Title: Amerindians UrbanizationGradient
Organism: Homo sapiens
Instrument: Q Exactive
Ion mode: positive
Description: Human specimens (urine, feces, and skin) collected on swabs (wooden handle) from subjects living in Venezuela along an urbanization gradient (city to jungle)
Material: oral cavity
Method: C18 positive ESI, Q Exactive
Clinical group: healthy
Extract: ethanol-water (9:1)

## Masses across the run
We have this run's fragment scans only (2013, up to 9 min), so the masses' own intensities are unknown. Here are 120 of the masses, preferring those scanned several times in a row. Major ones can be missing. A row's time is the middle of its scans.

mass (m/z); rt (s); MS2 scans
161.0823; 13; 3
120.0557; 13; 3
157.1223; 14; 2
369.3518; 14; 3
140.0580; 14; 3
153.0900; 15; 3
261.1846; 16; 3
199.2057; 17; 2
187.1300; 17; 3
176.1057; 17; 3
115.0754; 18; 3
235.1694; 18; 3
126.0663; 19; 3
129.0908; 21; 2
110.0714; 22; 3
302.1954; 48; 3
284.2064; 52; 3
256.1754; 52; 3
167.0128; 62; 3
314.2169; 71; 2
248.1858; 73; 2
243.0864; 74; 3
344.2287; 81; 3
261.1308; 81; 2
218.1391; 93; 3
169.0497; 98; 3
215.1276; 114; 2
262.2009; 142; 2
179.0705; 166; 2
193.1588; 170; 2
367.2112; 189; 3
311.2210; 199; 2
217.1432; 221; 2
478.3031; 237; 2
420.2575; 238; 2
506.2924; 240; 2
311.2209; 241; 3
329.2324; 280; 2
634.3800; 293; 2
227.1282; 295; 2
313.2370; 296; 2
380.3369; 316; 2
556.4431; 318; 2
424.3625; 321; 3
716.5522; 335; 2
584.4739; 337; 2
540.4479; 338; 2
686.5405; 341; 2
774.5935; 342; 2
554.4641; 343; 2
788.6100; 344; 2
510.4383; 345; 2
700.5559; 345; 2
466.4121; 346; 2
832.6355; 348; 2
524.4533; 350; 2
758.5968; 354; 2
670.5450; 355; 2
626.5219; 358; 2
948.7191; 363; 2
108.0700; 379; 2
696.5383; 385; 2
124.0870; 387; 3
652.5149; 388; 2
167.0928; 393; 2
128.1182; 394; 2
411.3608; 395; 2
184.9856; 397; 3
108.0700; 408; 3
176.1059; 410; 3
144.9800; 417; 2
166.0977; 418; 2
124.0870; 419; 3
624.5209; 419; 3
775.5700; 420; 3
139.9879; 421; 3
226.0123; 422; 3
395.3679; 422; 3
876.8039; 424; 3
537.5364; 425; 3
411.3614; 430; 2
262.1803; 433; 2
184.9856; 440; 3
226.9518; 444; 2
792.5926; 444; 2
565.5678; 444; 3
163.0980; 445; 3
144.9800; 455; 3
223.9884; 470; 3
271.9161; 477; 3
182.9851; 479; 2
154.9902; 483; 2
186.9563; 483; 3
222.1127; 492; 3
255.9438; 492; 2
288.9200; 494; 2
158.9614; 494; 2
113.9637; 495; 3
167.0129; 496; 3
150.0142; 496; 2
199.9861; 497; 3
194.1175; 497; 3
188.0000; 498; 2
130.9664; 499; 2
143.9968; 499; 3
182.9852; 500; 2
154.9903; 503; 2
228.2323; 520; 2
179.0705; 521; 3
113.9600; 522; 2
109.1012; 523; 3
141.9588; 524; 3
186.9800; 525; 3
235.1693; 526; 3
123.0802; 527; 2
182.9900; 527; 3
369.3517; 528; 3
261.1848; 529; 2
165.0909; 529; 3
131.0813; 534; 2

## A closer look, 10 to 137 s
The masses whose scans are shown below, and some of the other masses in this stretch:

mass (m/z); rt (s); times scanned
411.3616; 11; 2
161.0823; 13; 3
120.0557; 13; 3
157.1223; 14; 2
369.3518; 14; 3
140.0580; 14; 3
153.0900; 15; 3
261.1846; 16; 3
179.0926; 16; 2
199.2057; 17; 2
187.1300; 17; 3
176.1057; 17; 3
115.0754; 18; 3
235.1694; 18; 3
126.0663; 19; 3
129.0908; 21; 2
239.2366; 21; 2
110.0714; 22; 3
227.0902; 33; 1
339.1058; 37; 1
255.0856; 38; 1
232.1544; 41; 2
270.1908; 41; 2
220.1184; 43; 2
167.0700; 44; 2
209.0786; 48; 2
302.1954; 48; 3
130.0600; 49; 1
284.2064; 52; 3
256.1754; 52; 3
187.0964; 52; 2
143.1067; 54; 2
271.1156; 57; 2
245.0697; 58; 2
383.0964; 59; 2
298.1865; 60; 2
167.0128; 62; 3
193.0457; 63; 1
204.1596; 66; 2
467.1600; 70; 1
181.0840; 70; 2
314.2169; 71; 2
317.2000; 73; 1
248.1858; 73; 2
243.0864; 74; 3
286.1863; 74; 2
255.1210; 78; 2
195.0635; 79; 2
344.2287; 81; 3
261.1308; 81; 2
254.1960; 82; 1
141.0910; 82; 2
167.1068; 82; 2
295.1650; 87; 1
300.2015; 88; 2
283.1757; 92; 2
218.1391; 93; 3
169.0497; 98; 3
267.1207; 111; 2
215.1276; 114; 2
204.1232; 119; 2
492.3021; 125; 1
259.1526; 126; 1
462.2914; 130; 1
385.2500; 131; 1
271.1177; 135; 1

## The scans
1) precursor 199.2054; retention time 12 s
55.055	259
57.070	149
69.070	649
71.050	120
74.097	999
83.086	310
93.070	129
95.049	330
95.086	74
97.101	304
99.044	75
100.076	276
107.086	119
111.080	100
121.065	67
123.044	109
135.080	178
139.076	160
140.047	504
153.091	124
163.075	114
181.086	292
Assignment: C13H27O+; most likely C13H26O as [M+H]+. No structure assigned. Some main peaks are unassigned, so the spectrum may be mixed.

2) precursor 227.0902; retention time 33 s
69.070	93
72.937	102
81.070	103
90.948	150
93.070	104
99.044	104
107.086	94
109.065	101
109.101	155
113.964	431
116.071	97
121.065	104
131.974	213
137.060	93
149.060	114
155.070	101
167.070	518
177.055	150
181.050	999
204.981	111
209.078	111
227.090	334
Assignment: Ion formula probably C9H16NaO5+. This ion alone may not settle the call. Some main peaks are unassigned, so the spectrum may be mixed.

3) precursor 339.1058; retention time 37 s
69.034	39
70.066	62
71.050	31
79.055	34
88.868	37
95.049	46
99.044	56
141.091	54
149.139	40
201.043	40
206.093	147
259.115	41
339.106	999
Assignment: Low-mass fragments fit 149.139 C5H17N4O+, 141.091 C8H13O2+, 99.044 C5H7O2+, 95.049 C6H7O+, 79.055 C6H7+, 71.050 C4H7O+, 70.066 C4H8N+, 69.034 C4H5O+. Commonly read as 70.066 (proline immonium), though other structures fit.

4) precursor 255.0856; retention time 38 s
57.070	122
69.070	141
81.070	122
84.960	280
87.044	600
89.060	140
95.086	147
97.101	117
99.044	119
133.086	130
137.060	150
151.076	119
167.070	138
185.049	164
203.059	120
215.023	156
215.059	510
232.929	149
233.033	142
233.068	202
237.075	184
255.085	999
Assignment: Mass differences fit H2O to 237.075. Low-mass fragments fit 133.086 C6H13O3+, 99.044 C5H7O2+, 97.101 C7H13+, 95.086 C7H11+, 89.060 C4H9O2+, 87.044 C4H7O2+, 81.070 C6H9+, 69.070 C5H9+, 57.070 C4H9+. Commonly read as 133.086 (polyethylene glycol unit), 89.060 (polyethylene glycol unit), though other structures fit.

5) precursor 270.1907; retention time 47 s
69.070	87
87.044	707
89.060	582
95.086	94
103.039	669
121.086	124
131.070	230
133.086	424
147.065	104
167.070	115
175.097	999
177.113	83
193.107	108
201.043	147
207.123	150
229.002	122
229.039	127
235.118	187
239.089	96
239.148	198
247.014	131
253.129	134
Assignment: Mass differences fit CH5N to 239.148. Low-mass fragments fit 69.070 C5H9+.

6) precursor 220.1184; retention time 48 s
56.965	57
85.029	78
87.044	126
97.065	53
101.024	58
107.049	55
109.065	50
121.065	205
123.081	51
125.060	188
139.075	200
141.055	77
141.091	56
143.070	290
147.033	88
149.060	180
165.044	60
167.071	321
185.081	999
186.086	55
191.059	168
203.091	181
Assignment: C9H18NO5+; most likely C9H14O5 as [M+NH4]+. No structure assigned.
Annotated peaks:
  m/z 203.091 C9H15O5+ loss of NH3
  m/z 185.081 C9H13O4+ loss of H2O + NH3
  m/z 167.071 C9H11O3+ loss of 2 H2O + NH3
  m/z 149.060 C9H9O2+
  m/z 143.070 C7H11O3+ loss of C2H7NO2
  m/z 141.091 C8H13O2+ loss of CH5NO3
  m/z 141.055 C7H9O3+
  m/z 139.075 C8H11O2+
  m/z 125.060 C7H9O2+
  m/z 123.081 C8H11O+
  m/z 121.065 C8H9O+
  m/z 109.065 C7H9O+
  m/z 107.049 C7H7O+
  m/z 101.024 C4H5O3+ loss of C5H13NO2
  m/z 97.065 C6H9O+ loss of C3H9NO4
  m/z 87.044 C4H7O2+ loss of C5H11NO3
  m/z 85.029 C4H5O2+ loss of C5H13NO3

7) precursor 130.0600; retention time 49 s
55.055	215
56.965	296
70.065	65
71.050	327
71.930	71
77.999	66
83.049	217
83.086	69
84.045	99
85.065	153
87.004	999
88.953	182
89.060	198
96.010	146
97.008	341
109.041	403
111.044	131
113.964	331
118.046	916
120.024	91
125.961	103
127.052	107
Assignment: Low-mass fragments fit 84.045 C4H6NO+.

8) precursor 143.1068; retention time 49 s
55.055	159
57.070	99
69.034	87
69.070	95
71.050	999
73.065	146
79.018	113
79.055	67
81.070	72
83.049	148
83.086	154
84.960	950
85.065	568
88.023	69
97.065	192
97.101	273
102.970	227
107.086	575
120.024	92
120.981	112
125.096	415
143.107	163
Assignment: C8H15O2+; most likely C8H14O2 as [M+H]+. No structure assigned.
Annotated peaks:
  m/z 143.107 C8H15O2+ precursor
  m/z 125.096 C8H13O+ loss of H2O
  m/z 107.086 C8H11+ loss of 2 H2O
  m/z 97.101 C7H13+ loss of CH2O2
  m/z 97.065 C6H9O+ loss of C2H6O
  m/z 85.065 C5H9O+ loss of C3H6O
  m/z 83.086 C6H11+ loss of C2H4O2
  m/z 83.049 C5H7O+ loss of C3H8O
  m/z 81.070 C6H9+ loss of C2H6O2
  m/z 79.055 C6H7+
  m/z 73.065 C4H9O+ loss of C4H6O
  m/z 71.050 C4H7O+ loss of C4H8O
  m/z 69.070 C5H9+ loss of C3H6O2
  m/z 69.034 C4H5O+ loss of C4H10O
  m/z 57.070 C4H9+ loss of C4H6O2
  m/z 55.055 C4H7+ loss of C4H8O2

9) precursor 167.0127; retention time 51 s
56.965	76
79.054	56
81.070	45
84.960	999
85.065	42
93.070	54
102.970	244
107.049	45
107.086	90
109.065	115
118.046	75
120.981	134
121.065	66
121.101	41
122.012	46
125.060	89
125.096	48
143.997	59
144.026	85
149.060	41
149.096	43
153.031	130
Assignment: Reads as calcium adduct ion (CaC5H7N2O2+). This scan alone may not settle the call.

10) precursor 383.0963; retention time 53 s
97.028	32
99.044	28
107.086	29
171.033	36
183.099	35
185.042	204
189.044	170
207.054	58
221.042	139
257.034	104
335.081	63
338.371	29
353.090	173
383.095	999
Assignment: Composition C15H20NaO10+; not identified further. This scan alone may not settle the call.

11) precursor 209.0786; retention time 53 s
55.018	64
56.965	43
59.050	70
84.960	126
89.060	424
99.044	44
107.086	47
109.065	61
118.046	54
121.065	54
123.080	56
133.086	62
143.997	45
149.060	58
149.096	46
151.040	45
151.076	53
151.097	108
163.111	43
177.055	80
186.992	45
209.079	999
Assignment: C9H14NaO4+; most likely C9H14O4 as [M+Na]+. No structure assigned. This ion alone may not settle the call.
Annotated peaks:
  m/z 209.079 C9H14NaO4+ precursor
  m/z 151.076 C9H11O2+
  m/z 149.060 C9H9O2+
  m/z 133.086 C6H13O3+ loss of C3HNaO
  m/z 123.080 C8H11O+ loss of CH3NaO3
  m/z 121.065 C8H9O+
  m/z 109.065 C7H9O+ loss of C2H5NaO3
  m/z 107.086 C8H11+ loss of CH3NaO4
  m/z 99.044 C5H7O2+ loss of C4H7NaO2
  m/z 89.060 C4H9O2+ loss of C5H5NaO2
  m/z 59.050 C3H7O+ loss of C6H7NaO3
  m/z 55.018 C3H3O+ loss of C6H11NaO3

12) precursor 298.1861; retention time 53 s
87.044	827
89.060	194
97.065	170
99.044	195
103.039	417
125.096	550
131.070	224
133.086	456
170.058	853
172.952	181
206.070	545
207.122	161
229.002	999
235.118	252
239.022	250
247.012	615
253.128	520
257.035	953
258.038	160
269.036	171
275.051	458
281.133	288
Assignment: Ion formula probably C12H28NO7+. This scan alone may not settle the call.

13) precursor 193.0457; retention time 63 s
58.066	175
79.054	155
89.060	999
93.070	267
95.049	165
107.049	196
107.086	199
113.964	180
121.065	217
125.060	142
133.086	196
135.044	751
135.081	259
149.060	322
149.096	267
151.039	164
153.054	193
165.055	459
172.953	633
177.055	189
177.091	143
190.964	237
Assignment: Low-mass fragments fit 125.060 C7H9O2+, 121.065 C8H9O+, 107.049 C7H7O+, 95.049 C6H7O+, 93.070 C7H9+, 89.060 C4H9O2+, 79.054 C6H7+. Commonly read as 89.060 (polyethylene glycol unit), though other structures fit.

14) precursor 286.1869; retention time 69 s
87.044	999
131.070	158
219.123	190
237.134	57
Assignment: C11H28NO7+; most likely C11H24O7 as [M+NH4]+. No structure assigned.
Candidates for C11H24O7 [M+NH4]+, with the chance of each:
  15% COC(O)COCCOCCOCCOCCO
  85% something else
Annotated peaks:
  m/z 237.134 C10H21O6+
  m/z 219.123 C10H19O5+
  m/z 131.070 C6H11O3+
  m/z 87.044 C4H7O2+

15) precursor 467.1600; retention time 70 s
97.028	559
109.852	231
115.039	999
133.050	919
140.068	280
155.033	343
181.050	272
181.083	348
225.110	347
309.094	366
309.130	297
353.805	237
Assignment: Low-mass fragments fit 133.050 C5H9O4+, 115.039 C5H7O3+, 97.028 C5H5O2+.

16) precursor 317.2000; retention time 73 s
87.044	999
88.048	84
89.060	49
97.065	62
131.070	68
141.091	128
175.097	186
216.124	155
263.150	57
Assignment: Low-mass fragments fit 141.091 C8H13O2+, 97.065 C6H9O+, 87.044 C4H7O2+.

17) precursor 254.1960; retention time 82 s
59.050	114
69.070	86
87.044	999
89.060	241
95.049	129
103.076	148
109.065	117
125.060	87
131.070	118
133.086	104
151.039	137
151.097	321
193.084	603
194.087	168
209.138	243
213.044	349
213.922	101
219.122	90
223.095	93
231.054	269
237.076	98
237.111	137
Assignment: C11H28NO5+; most likely C11H24O5 as [M+NH4]+. No structure assigned.
Annotated peaks:
  m/z 209.138 C9H21O5+ loss of C2H7N
  m/z 151.097 C6H15O4+ loss of C5H13NO
  m/z 133.086 C6H13O3+
  m/z 131.070 C6H11O3+
  m/z 125.060 C7H9O2+
  m/z 109.065 C7H9O+
  m/z 103.076 C5H11O2+
  m/z 95.049 C6H7O+
  m/z 89.060 C4H9O2+
  m/z 87.044 C4H7O2+
  m/z 69.070 C5H9+
  m/z 59.050 C3H7O+

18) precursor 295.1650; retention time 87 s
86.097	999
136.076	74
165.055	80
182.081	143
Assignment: Tentatively H-Leu-Tyr-OH, CC(C)CC(N)C(=O)NC(Cc1ccc(O)cc1)C(=O)O or a related isomer (C15H22N2O4, [M+H]+). Class: Carboxylic acids and derivatives.
Annotated peaks:
  m/z 182.081 C9H12NO3+ loss of C6H11NO
  m/z 165.055 C9H9O3+ loss of C6H14N2O
  m/z 136.076 C8H10NO+ loss of C7H13NO3
  m/z 86.097 C5H12N+

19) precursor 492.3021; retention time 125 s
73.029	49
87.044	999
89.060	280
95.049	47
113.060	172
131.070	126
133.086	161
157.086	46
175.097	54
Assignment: Tentatively OCCOCCOCCOCCOCCOOCCOCCOCCOCCOCCO or a related isomer (C20H42O12, [M+NH4]+).
Candidates for C20H42O12 [M+NH4]+, with the chance of each:
  20% OCCOCCOCCOCCOCCOOCCOCCOCCOCCOCCO
  80% something else
Annotated peaks:
  m/z 175.097 C8H15O4+
  m/z 157.086 C8H13O3+
  m/z 133.086 C6H13O3+
  m/z 131.070 C6H11O3+
  m/z 113.060 C6H9O2+
  m/z 95.049 C6H7O+
  m/z 89.060 C4H9O2+
  m/z 87.044 C4H7O2+
  m/z 73.029 C3H5O2+

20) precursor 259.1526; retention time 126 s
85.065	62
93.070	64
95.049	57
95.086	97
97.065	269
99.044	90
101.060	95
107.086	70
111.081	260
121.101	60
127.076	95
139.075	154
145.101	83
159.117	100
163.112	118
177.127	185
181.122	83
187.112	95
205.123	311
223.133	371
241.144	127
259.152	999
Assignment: Low-mass fragments fit 159.117 C12H15+, 145.101 C11H13+, 127.076 C7H11O2+, 111.081 C7H11O+, 107.086 C8H11+, 101.060 C5H9O2+, 99.044 C5H7O2+, 97.065 C6H9O+, 95.086 C7H11+, 95.049 C6H7O+, 93.070 C7H9+, 85.065 C5H9O+.

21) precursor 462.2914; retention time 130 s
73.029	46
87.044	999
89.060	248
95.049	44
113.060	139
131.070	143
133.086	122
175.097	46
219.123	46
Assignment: C19H44NO11+; most likely C19H40O11 as [M+NH4]+. No structure assigned.
Candidates for C19H40O11 [M+NH4]+, with the chance of each:
  18% COC(O)COCCOCCOCCOCCOCCOCCOCCOCCO
  5% OCCOCCOCCOCCOCCOCCOCCOCCOCCOCO
  77% something else
Annotated peaks:
  m/z 219.123 C10H19O5+
  m/z 175.097 C8H15O4+
  m/z 133.086 C6H13O3+
  m/z 131.070 C6H11O3+
  m/z 113.060 C6H9O2+
  m/z 95.049 C6H7O+
  m/z 89.060 C4H9O2+
  m/z 87.044 C4H7O2+
  m/z 73.029 C3H5O2+

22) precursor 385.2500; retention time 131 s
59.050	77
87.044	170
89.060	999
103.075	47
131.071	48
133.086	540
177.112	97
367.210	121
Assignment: Low-mass fragments fit 133.086 C6H13O3+, 89.060 C4H9O2+, 87.044 C4H7O2+, 59.050 C3H7O+. Commonly read as 133.086 (polyethylene glycol unit), 89.060 (polyethylene glycol unit), though other structures fit.

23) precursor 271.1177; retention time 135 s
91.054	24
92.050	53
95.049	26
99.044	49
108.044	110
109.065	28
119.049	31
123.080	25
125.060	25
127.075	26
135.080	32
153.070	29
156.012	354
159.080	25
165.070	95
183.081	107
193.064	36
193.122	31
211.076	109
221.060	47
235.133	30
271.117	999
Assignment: Composition C13H19O6+; not identified further. This scan alone may not settle the call.

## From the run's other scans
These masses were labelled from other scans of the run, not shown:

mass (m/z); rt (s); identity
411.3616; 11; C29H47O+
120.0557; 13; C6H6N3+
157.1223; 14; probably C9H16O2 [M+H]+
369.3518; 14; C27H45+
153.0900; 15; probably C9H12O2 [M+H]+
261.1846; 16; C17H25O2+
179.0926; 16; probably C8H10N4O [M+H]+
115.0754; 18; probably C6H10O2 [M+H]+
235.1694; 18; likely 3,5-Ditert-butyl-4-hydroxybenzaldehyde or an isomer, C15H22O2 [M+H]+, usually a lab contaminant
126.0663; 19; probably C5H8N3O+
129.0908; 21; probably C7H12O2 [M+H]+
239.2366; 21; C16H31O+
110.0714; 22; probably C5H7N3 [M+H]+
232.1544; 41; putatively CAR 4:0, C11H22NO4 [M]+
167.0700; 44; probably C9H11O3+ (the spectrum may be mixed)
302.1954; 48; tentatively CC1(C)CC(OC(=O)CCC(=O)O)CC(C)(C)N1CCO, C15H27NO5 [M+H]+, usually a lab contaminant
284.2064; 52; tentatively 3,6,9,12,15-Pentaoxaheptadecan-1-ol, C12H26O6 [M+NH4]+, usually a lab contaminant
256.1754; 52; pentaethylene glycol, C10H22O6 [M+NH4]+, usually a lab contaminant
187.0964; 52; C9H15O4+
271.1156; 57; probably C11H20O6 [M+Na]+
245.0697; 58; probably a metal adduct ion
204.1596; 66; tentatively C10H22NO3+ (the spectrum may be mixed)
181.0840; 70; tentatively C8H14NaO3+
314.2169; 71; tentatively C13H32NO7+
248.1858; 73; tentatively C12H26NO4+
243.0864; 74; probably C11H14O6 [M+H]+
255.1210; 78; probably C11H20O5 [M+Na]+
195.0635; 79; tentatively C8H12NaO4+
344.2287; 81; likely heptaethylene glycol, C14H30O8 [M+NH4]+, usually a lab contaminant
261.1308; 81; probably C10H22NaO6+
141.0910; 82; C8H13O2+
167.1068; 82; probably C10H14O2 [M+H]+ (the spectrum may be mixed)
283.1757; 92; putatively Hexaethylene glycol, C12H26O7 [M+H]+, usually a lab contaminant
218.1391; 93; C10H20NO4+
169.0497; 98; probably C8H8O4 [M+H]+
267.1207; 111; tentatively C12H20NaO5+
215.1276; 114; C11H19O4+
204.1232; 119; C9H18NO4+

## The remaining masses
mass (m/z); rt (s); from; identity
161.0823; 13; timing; probably [M+H-H2O]+ of the molecule that gives 179.0926 (C8H10N4O)
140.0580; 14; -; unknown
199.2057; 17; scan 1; probably C13H26O [M+H]+ (the spectrum may be mixed)
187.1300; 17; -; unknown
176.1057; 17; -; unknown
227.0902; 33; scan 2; tentatively C9H16NaO5+ (the spectrum may be mixed)
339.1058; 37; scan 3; unknown
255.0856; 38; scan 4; unknown
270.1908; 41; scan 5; unknown
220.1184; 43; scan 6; probably C9H14O5 [M+NH4]+
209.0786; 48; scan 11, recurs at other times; probably C9H14O4 [M+Na]+ (perhaps background, or a peak's tail)
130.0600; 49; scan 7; unknown
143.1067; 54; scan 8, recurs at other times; probably C8H14O2 [M+H]+ (perhaps background, or a peak's tail)
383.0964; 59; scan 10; probably C15H20NaO10+
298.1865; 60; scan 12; tentatively C12H28NO7+
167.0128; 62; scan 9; probably a calcium adduct ion
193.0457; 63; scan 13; unknown
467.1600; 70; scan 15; unknown
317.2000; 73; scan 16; unknown
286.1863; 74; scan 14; probably C11H24O7 [M+NH4]+
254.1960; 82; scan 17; probably C11H24O5 [M+NH4]+
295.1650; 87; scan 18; tentatively H-Leu-Tyr-OH or an isomer, C15H22N2O4 [M+H]+
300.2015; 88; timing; probably [M+NH4]+ of the molecule that gives 283.1757 (putatively Hexaethylene glycol), usually a lab contaminant
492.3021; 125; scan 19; tentatively OCCOCCOCCOCCOCCOOCCOCCOCCOCCOCCO or an isomer, C20H42O12 [M+NH4]+, usually a lab contaminant
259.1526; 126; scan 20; unknown
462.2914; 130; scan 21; probably C19H40O11 [M+NH4]+
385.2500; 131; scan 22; unknown
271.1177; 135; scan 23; probably C13H19O6+

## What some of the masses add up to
- At 16 s, 2 masses probably come from one molecule, C8H10N4O: 179.0926 [M+H]+ and 161.0823 [M+H-H2O]+.
- At 92 s, 2 masses probably come from one molecule, putatively Hexaethylene glycol (C12H26O7), usually a lab contaminant: 283.1757 [M+H]+ and 300.2015 [M+NH4]+.